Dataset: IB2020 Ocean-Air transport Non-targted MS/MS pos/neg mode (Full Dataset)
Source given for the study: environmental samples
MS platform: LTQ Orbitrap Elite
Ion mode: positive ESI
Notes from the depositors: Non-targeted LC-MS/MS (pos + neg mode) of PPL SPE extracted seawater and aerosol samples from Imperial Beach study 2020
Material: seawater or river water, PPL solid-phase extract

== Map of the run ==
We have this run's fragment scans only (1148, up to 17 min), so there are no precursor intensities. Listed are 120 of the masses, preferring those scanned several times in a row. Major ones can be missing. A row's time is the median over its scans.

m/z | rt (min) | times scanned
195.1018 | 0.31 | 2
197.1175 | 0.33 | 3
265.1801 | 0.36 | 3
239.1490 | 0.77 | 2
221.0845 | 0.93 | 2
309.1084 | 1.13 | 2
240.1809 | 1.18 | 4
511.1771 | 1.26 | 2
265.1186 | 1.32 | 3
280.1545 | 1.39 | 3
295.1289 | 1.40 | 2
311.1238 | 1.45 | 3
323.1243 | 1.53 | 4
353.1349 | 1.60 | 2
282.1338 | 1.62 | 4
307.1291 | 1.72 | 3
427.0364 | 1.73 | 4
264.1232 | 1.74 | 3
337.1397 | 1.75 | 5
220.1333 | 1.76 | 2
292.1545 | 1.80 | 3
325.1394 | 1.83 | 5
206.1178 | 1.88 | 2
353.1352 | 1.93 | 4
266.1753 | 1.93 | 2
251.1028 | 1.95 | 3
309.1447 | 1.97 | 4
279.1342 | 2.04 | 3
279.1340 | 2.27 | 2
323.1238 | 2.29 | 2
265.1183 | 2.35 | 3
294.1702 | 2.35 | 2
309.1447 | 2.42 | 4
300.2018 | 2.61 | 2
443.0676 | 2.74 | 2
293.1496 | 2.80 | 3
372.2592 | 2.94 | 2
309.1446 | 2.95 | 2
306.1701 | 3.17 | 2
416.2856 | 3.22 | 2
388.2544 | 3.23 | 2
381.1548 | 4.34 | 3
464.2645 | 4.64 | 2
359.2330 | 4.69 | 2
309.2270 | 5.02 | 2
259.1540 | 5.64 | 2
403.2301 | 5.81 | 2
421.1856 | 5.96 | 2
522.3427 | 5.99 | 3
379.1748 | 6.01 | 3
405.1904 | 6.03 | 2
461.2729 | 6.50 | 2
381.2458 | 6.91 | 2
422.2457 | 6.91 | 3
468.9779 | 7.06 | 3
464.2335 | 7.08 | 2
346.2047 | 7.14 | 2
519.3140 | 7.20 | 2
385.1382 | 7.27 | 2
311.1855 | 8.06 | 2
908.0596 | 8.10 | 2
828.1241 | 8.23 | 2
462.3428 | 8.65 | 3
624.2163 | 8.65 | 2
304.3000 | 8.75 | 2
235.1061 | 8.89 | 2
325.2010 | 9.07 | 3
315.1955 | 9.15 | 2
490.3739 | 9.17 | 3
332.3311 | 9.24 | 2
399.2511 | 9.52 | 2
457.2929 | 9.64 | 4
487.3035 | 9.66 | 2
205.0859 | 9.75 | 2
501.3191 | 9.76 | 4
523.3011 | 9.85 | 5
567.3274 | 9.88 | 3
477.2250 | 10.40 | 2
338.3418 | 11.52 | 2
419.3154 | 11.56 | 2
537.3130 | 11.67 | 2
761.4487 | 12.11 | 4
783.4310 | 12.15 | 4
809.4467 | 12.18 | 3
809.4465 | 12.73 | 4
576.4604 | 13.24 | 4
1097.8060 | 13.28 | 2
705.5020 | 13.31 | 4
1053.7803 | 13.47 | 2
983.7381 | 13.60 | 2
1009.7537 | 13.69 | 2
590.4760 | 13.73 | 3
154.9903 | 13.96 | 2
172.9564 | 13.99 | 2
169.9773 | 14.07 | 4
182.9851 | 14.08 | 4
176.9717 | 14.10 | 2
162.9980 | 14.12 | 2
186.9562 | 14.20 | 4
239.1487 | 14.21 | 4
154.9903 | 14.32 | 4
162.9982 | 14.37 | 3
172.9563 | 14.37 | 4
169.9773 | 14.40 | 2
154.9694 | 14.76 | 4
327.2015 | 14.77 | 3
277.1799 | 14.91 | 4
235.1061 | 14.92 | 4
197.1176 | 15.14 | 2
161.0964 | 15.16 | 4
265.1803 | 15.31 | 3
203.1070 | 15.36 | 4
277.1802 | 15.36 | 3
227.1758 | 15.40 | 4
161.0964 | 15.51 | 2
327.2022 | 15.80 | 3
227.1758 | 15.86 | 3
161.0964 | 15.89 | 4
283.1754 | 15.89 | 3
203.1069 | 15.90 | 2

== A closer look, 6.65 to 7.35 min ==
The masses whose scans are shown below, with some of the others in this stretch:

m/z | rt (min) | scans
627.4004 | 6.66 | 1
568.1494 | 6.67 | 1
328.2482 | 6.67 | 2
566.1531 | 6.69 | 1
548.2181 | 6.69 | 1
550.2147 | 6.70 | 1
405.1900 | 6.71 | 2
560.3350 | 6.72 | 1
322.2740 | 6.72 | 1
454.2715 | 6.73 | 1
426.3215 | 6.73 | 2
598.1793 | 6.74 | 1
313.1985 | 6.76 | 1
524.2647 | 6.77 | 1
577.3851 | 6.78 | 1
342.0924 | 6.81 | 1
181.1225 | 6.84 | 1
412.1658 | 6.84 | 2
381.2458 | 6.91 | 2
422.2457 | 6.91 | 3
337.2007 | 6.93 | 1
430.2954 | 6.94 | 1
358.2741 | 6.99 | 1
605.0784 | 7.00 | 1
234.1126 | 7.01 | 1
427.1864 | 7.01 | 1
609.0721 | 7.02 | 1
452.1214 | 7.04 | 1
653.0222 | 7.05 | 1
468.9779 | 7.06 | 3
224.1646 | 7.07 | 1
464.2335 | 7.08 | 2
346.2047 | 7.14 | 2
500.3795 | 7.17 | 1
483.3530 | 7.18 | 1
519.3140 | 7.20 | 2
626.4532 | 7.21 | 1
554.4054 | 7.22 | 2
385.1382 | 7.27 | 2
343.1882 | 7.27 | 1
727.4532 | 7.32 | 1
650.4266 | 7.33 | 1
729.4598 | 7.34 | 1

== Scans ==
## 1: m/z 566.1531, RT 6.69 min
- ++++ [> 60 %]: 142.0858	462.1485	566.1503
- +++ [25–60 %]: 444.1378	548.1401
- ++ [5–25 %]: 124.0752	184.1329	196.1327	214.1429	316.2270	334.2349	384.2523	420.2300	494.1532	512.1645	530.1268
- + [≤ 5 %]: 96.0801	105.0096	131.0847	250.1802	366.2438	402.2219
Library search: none. No confident formula. Neutral losses: H2O to 548.1401. By mass alone: 142.0858 C7H12NO2+, 124.0752 C7H10NO+.

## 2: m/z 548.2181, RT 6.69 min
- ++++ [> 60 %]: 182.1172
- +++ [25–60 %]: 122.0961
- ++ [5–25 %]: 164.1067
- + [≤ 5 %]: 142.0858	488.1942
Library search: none. Ranked ion formulas (unconfirmed): C20H38NO16+ 0.66; C24H40NO9P2+ 0.22; C33H30N3O5+ 0.09. If C20H38NO16+: fragments: 488.1942 C18H34NO14+, 182.1172 C10H16NO2+, 164.1067 C10H14NO+, 122.0961 C8H12N+.

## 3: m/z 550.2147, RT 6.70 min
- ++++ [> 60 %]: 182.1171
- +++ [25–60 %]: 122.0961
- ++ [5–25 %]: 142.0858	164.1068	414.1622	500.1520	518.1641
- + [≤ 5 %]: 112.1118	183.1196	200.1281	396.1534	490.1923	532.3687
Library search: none. No confident formula. By mass alone: 164.1068 C10H14NO+, 142.0858 C7H12NO2+, 122.0961 C8H12N+.

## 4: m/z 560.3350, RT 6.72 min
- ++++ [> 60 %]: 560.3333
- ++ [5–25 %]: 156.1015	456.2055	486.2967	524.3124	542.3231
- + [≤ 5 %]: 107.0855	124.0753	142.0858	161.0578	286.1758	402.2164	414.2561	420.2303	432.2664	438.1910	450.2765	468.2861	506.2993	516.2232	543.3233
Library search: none. No confident formula. Neutral losses: H2O to 542.3231, 2 H2O to 524.3124. By mass alone: 156.1015 C8H14NO2+, 142.0858 C7H12NO2+.

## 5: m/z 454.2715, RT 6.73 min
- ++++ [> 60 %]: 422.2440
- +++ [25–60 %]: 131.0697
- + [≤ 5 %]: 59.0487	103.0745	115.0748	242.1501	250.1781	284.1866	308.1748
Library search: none. Ranked ion formulas (unconfirmed): C26H36N3O4+ 0.11. Neutral losses: CH4O to 422.2440. By mass alone: 131.0697 C6H11O3+.

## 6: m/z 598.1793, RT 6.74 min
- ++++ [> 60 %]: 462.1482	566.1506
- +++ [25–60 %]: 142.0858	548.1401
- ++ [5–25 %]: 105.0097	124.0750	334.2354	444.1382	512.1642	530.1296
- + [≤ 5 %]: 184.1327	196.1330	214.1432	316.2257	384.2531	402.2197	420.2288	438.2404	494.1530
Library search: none. No confident formula. Neutral losses: CH4O to 566.1506. By mass alone: 142.0858 C7H12NO2+, 124.0750 C7H10NO+.

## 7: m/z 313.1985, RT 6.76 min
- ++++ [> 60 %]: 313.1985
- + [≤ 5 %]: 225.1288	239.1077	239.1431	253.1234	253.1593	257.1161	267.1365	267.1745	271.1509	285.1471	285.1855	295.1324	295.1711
Ion formula C15H30NaO5+; adduct and structure open. Another ion of the same compound would help confirm this.

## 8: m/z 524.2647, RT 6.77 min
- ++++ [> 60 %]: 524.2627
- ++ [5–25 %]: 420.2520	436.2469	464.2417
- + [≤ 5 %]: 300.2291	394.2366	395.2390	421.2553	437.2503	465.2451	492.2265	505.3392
Tentative composition C30H38NO7+.
Peak assignments:
- 524.2627 = C30H38NO7+ (precursor)
- 464.2417 = C28H34NO5+ (C2H4O2 lost)
- 436.2469 = C27H34NO4+ (C3H4O3 lost)
- 420.2520 = C27H34NO3+ (C3H4O4 lost)
- 394.2366 = C25H32NO3+ (C5H6O4 lost)

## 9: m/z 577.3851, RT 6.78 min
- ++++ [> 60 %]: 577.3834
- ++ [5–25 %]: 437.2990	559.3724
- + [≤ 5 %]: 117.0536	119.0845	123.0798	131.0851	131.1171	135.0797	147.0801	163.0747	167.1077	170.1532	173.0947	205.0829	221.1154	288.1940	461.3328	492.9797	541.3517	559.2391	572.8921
Tentative composition C32H53N2O7+.
Peak assignments:
- 577.3834 = C32H53N2O7+ (precursor)
- 559.3724 = C32H51N2O6+ (H2O lost)
- 437.2990 = C24H41N2O5+ (C8H12O2 lost)
- 288.1940 = C18H26NO2+
- 173.0947 = C12H13O+
- 170.1532 = C10H20NO+
- 163.0747 = C10H11O2+
- 147.0801 = C10H11O+
- 135.0797 = C9H11O+
- 131.1171 = C6H15N2O+
- 131.0851 = C10H11+
- 123.0798 = C8H11O+
- 119.0845 = C9H11+
- 117.0536 = C5H9O3+

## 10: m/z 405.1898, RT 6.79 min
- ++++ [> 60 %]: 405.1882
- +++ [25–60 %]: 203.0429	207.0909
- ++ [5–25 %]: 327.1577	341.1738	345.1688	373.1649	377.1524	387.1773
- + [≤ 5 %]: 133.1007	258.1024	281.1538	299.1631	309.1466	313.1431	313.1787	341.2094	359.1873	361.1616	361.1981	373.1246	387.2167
Ion formula C22H29O7+; adduct and structure open. This scan alone may not settle the call.

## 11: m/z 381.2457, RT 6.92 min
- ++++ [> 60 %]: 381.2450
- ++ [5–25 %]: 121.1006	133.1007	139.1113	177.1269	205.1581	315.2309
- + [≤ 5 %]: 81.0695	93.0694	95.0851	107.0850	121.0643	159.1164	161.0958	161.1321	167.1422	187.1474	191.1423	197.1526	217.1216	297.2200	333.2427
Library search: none. Ranked ion formulas (unconfirmed): C22H37O3S+ 0.73. If C22H37O3S+: fragment formulas: 315.2309 C21H31O2+, 297.2200 C21H29O+, 217.1216 C14H17O2+, 205.1581 C14H21O+, 197.1526 C12H21O2+, 191.1423 C13H19O+, 187.1474 C14H19+, 177.1269 C12H17O+, 167.1422 C11H19O+, 161.1321 C12H17+, 161.0958 C11H13O+, 159.1164 C12H15+, 139.1113 C9H15O+, 133.1007 C10H13+, 121.1006 C9H13+, 121.0643 C8H9O+, 107.0850 C8H11+, 95.0851 C7H11+, 93.0694 C7H9+, 81.0695 C6H9+.

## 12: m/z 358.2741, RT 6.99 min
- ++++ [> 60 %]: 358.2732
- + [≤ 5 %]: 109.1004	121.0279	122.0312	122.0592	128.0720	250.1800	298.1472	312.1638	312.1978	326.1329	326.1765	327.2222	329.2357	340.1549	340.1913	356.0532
Tentative composition C23H36NO2+. This scan alone may not settle the call.

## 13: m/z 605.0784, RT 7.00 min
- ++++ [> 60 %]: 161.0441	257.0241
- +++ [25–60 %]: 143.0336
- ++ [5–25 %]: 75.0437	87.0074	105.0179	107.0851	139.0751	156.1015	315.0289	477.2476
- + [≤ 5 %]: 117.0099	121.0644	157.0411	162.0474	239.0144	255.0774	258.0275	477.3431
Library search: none. Ranked ion formulas (unconfirmed): C18H27N2O17P2+ 0.85. If right, neutral C18H26N2O17P2, [M+H]+. If C18H27N2O17P2+: fragments: 257.0241 C5H9N2O10+, 161.0441 C6H9O5+, 156.1015 C8H14NO2+, 143.0336 C6H7O4+, 139.0751 C8H11O2+, 107.0851 C8H11+, 105.0179 C3H5O4+, 87.0074 C3H3O3+, 75.0437 C3H7O2+.

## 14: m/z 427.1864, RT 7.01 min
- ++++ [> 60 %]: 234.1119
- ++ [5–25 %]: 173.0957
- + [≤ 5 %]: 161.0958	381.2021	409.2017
Tentative composition C23H27N2O6+.
Peak assignments:
- 234.1119 = C13H16NO3+ (C10H11NO3 lost)
- 173.0957 = C12H13O+

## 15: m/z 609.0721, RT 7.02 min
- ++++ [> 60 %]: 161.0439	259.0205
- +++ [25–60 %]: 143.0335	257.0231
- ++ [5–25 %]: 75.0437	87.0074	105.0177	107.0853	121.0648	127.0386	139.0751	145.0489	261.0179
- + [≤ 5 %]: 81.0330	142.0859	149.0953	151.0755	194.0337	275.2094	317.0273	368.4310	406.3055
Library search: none. Ranked ion formulas (unconfirmed): C17H27N2O18P2+ 0.31. By mass alone: 161.0439 C6H9O5+, 145.0489 C6H9O4+, 143.0335 C6H7O4+, 139.0751 C8H11O2+, 127.0386 C6H7O3+, 121.0648 C8H9O+, 107.0853 C8H11+, 105.0177 C3H5O4+, 87.0074 C3H3O3+, 75.0437 C3H7O2+.

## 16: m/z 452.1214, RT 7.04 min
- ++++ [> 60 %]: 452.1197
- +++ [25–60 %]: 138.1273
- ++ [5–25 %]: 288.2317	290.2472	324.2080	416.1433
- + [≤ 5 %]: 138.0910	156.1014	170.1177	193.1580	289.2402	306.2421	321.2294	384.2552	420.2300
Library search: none. No confident formula. Neutral losses: HCl to 416.1433. By mass alone: 156.1014 C8H14NO2+, 138.1273 C9H16N+.

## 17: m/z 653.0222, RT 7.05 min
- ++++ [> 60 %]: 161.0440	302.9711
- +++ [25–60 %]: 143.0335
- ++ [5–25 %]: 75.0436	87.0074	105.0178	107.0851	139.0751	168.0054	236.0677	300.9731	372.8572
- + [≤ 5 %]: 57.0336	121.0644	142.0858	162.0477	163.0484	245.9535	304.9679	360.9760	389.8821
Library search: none. No confident formula. By mass alone: 161.0440 C6H9O5+, 143.0335 C6H7O4+, 139.0751 C8H11O2+, 107.0851 C8H11+, 105.0178 C3H5O4+, 87.0074 C3H3O3+, 75.0436 C3H7O2+.

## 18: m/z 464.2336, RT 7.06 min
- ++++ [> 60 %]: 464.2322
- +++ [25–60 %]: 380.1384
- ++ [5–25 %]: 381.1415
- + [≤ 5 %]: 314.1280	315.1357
Likely formula C30H29N3O2 ([M+H]+, ion C30H30N3O2+).
Peak assignments:
- 464.2322 = C30H30N3O2+ (precursor)
- 380.1384 = C24H18N3O2+ (C6H12 lost)

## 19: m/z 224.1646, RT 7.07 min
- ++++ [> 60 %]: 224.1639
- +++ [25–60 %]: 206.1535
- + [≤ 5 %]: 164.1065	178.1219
Likely formula C13H21NO2 ([M+H]+, ion C13H22NO2+).
Peak assignments:
- 224.1639 = C13H22NO2+ (precursor)
- 206.1535 = C13H20NO+ (H2O lost)
- 164.1065 = C10H14NO+ (C3H8O lost)

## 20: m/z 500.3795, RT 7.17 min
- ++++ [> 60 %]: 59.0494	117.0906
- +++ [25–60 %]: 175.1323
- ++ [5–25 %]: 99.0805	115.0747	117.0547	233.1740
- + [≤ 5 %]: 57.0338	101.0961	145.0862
Likely PPG (8), CC(O)COC(C)COC(C)COC(C)COC(C)COC(C)COC(C)COC(C)CO (C24H50O9, [M+NH4]+). Likely class: Organooxygen compounds.
Structure candidates for C24H50O9 [M+NH4]+, most likely first:
- PPG (8), CC(O)COC(C)COC(C)COC(C)COC(C)COC(C)COC(C)COC(C)CO (0.72)
- CC(O)COC(C)COC(C)COC(C)COCC(C)OCC(C)OCC(C)OCC(C)O (0.06)
- not listed (0.22)
Peak assignments:
- 233.1740 = C12H25O4+
- 175.1323 = C9H19O3+
- 145.0862 = C7H13O3+
- 117.0906 = C6H13O2+
- 117.0547 = C5H9O3+
- 115.0747 = C6H11O2+
- 99.0805 = C6H11O+
- 59.0494 = C3H7O+
- 57.0338 = C3H5O+

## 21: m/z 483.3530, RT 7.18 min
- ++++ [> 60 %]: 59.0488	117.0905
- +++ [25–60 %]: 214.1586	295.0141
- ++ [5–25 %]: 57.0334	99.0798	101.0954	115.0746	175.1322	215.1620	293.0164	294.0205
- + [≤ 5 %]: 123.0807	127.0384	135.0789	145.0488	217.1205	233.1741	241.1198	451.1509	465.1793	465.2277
Elutes with scan 20, and together they fit one molecule, C24H50O9, as [M+NH4]+ there and [M+H]+ here. Tentatively PPG (8), CC(O)COC(C)COC(C)COC(C)COC(C)COC(C)COC(C)COC(C)CO (C24H50O9, [M+H]+). Likely class: Organooxygen compounds.
Structure candidates for C24H50O9 [M+H]+, most likely first:
- PPG (8), CC(O)COC(C)COC(C)COC(C)COC(C)COC(C)COC(C)COC(C)CO (0.52)
- CC(O)COC(C)COC(C)COC(C)COCC(C)OCC(C)OCC(C)OCC(C)O (0.19)
- not listed (0.29)
Peak assignments:
- 175.1322 = C9H19O3+
- 145.0488 = C6H9O4+
- 117.0905 = C6H13O2+
- 115.0746 = C6H11O2+
- 101.0954 = C6H13O+
- 99.0798 = C6H11O+
- 59.0488 = C3H7O+
- 57.0334 = C3H5O+

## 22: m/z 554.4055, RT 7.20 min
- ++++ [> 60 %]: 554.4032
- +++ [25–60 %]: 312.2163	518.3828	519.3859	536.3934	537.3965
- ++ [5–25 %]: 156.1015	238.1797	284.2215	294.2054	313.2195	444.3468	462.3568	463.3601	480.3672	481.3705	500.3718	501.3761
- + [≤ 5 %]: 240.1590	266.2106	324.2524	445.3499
Likely formula C31H55NO7 ([M+H]+, ion C31H56NO7+).
Peak assignments:
- 554.4032 = C31H56NO7+ (precursor)
- 536.3934 = C31H54NO6+ (H2O lost)
- 518.3828 = C31H52NO5+ (2 H2O lost)
- 501.3761 = C28H53O7+ (C3H3N lost)
- 500.3718 = C31H50NO4+ (3 H2O lost)
- 480.3672 = C28H50NO5+ (C3H6O2 lost)
- 463.3601 = C25H51O7+ (C6H5N lost)
- 462.3568 = C28H48NO4+ (C3H8O3 lost)
- 445.3499 = C25H49O6+ (C6H7NO lost)
- 444.3468 = C28H46NO3+
- 324.2524 = C19H34NO3+
- 312.2163 = C17H30NO4+
- 294.2054 = C17H28NO3+
- 284.2215 = C16H30NO3+
- 266.2106 = C16H28NO2+
- 240.1590 = C13H22NO3+
- 238.1797 = C14H24NO2+
- 156.1015 = C8H14NO2+

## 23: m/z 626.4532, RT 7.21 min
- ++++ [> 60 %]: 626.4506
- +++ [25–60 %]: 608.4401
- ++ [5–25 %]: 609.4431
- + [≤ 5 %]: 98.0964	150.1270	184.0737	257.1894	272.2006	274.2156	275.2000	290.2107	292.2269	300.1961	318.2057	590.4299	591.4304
Tentative composition C37H60N3O5+.
Peak assignments:
- 626.4506 = C37H60N3O5+ (precursor)
- 608.4401 = C37H58N3O4+ (H2O lost)
- 318.2057 = C19H28NO3+
- 290.2107 = C18H28NO2+
- 274.2156 = C18H28NO+
- 272.2006 = C18H26NO+
- 257.1894 = C18H25O+
- 150.1270 = C10H16N+

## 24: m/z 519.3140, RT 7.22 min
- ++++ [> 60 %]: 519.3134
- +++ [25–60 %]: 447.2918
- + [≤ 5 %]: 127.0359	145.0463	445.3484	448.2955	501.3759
Tentatively CCCCCCCOCCOCCOCCOCCOCCOCCOCCOCCC(=O)O (C24H48O10, [M+Na]+).
Structure candidates for C24H48O10 [M+Na]+, most likely first:
- CCCCCCCOCCOCCOCCOCCOCCOCCOCCOCCC(=O)O (0.67)
- CC(O)COC(C)COC(C)COC(C)COC(C)COC(C)COC(C)COCCC(=O)O (0.05)
- not listed (0.28)
Peak assignments:
- 519.3134 = C24H48NaO10+ (precursor)
- 447.2918 = C21H44NaO8+ (C3H4O2 lost)
- 127.0359 = C4H8NaO3+

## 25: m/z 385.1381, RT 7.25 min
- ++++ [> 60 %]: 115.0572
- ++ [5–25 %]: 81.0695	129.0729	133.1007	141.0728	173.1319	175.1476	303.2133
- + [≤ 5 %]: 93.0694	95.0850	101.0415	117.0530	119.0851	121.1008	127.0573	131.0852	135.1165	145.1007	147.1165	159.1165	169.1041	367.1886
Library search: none. No confident formula. By mass alone: 173.1319 C13H17+, 133.1007 C10H13+, 81.0695 C6H9+.

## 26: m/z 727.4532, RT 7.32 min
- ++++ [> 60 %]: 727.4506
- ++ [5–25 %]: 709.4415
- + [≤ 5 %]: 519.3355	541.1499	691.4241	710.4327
Likely formula C41H62N2O9 ([M+H]+, ion C41H63N2O9+). This scan alone may not settle the call.
Peak assignments:
- 727.4506 = C41H63N2O9+ (precursor)
- 709.4415 = C41H61N2O8+ (H2O lost)

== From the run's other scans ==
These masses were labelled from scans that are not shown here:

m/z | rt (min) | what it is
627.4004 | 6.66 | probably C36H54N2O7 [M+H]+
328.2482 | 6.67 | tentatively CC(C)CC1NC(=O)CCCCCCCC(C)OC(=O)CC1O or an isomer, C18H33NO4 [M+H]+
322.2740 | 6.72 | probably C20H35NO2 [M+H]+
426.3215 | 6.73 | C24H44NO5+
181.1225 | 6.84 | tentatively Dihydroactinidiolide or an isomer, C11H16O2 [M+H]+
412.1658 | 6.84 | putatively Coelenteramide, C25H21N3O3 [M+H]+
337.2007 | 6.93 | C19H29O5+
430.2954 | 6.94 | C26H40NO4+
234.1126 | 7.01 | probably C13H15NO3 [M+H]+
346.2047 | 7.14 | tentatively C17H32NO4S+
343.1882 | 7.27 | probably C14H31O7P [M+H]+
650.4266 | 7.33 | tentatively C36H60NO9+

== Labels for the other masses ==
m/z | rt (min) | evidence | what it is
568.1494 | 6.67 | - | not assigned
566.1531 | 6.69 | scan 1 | not assigned
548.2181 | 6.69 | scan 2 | not assigned
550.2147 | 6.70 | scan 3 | not assigned
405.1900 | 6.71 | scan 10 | probably C22H29O7+
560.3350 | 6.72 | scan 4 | not assigned
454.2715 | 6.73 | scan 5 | not assigned
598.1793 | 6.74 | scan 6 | not assigned
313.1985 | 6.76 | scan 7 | probably C15H30NaO5+
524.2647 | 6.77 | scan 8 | tentatively C30H38NO7+
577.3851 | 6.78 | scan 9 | tentatively C32H53N2O7+
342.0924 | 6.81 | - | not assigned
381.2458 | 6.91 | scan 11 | not assigned
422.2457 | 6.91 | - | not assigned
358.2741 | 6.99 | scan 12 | tentatively C23H36NO2+
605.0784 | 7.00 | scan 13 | not assigned
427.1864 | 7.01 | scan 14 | tentatively C23H27N2O6+
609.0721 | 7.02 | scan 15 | not assigned
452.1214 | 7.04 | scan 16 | not assigned
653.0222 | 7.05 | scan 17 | not assigned
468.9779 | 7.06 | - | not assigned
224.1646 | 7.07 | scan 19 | probably C13H21NO2 [M+H]+
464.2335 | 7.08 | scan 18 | probably C30H29N3O2 [M+H]+
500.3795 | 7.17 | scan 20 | likely PPG (8), C24H50O9 [M+NH4]+, usually a lab contaminant
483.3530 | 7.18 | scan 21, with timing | probably [M+H]+ of the molecule that gives 500.3795 (likely PPG (8)), usually a lab contaminant
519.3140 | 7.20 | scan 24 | tentatively CCCCCCCOCCOCCOCCOCCOCCOCCOCCOCCC(=O)O, C24H48O10 [M+Na]+, usually a lab contaminant
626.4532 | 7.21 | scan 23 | tentatively C37H60N3O5+
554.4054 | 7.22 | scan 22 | probably C31H55NO7 [M+H]+
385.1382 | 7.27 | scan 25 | not assigned
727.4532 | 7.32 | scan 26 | probably C41H62N2O9 [M+H]+
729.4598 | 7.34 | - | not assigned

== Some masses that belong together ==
- At 7.17 min, 2 masses probably come from one molecule, likely PPG (8) (C24H50O9), usually a lab contaminant: 500.3795 [M+NH4]+ and 483.3530 [M+H]+.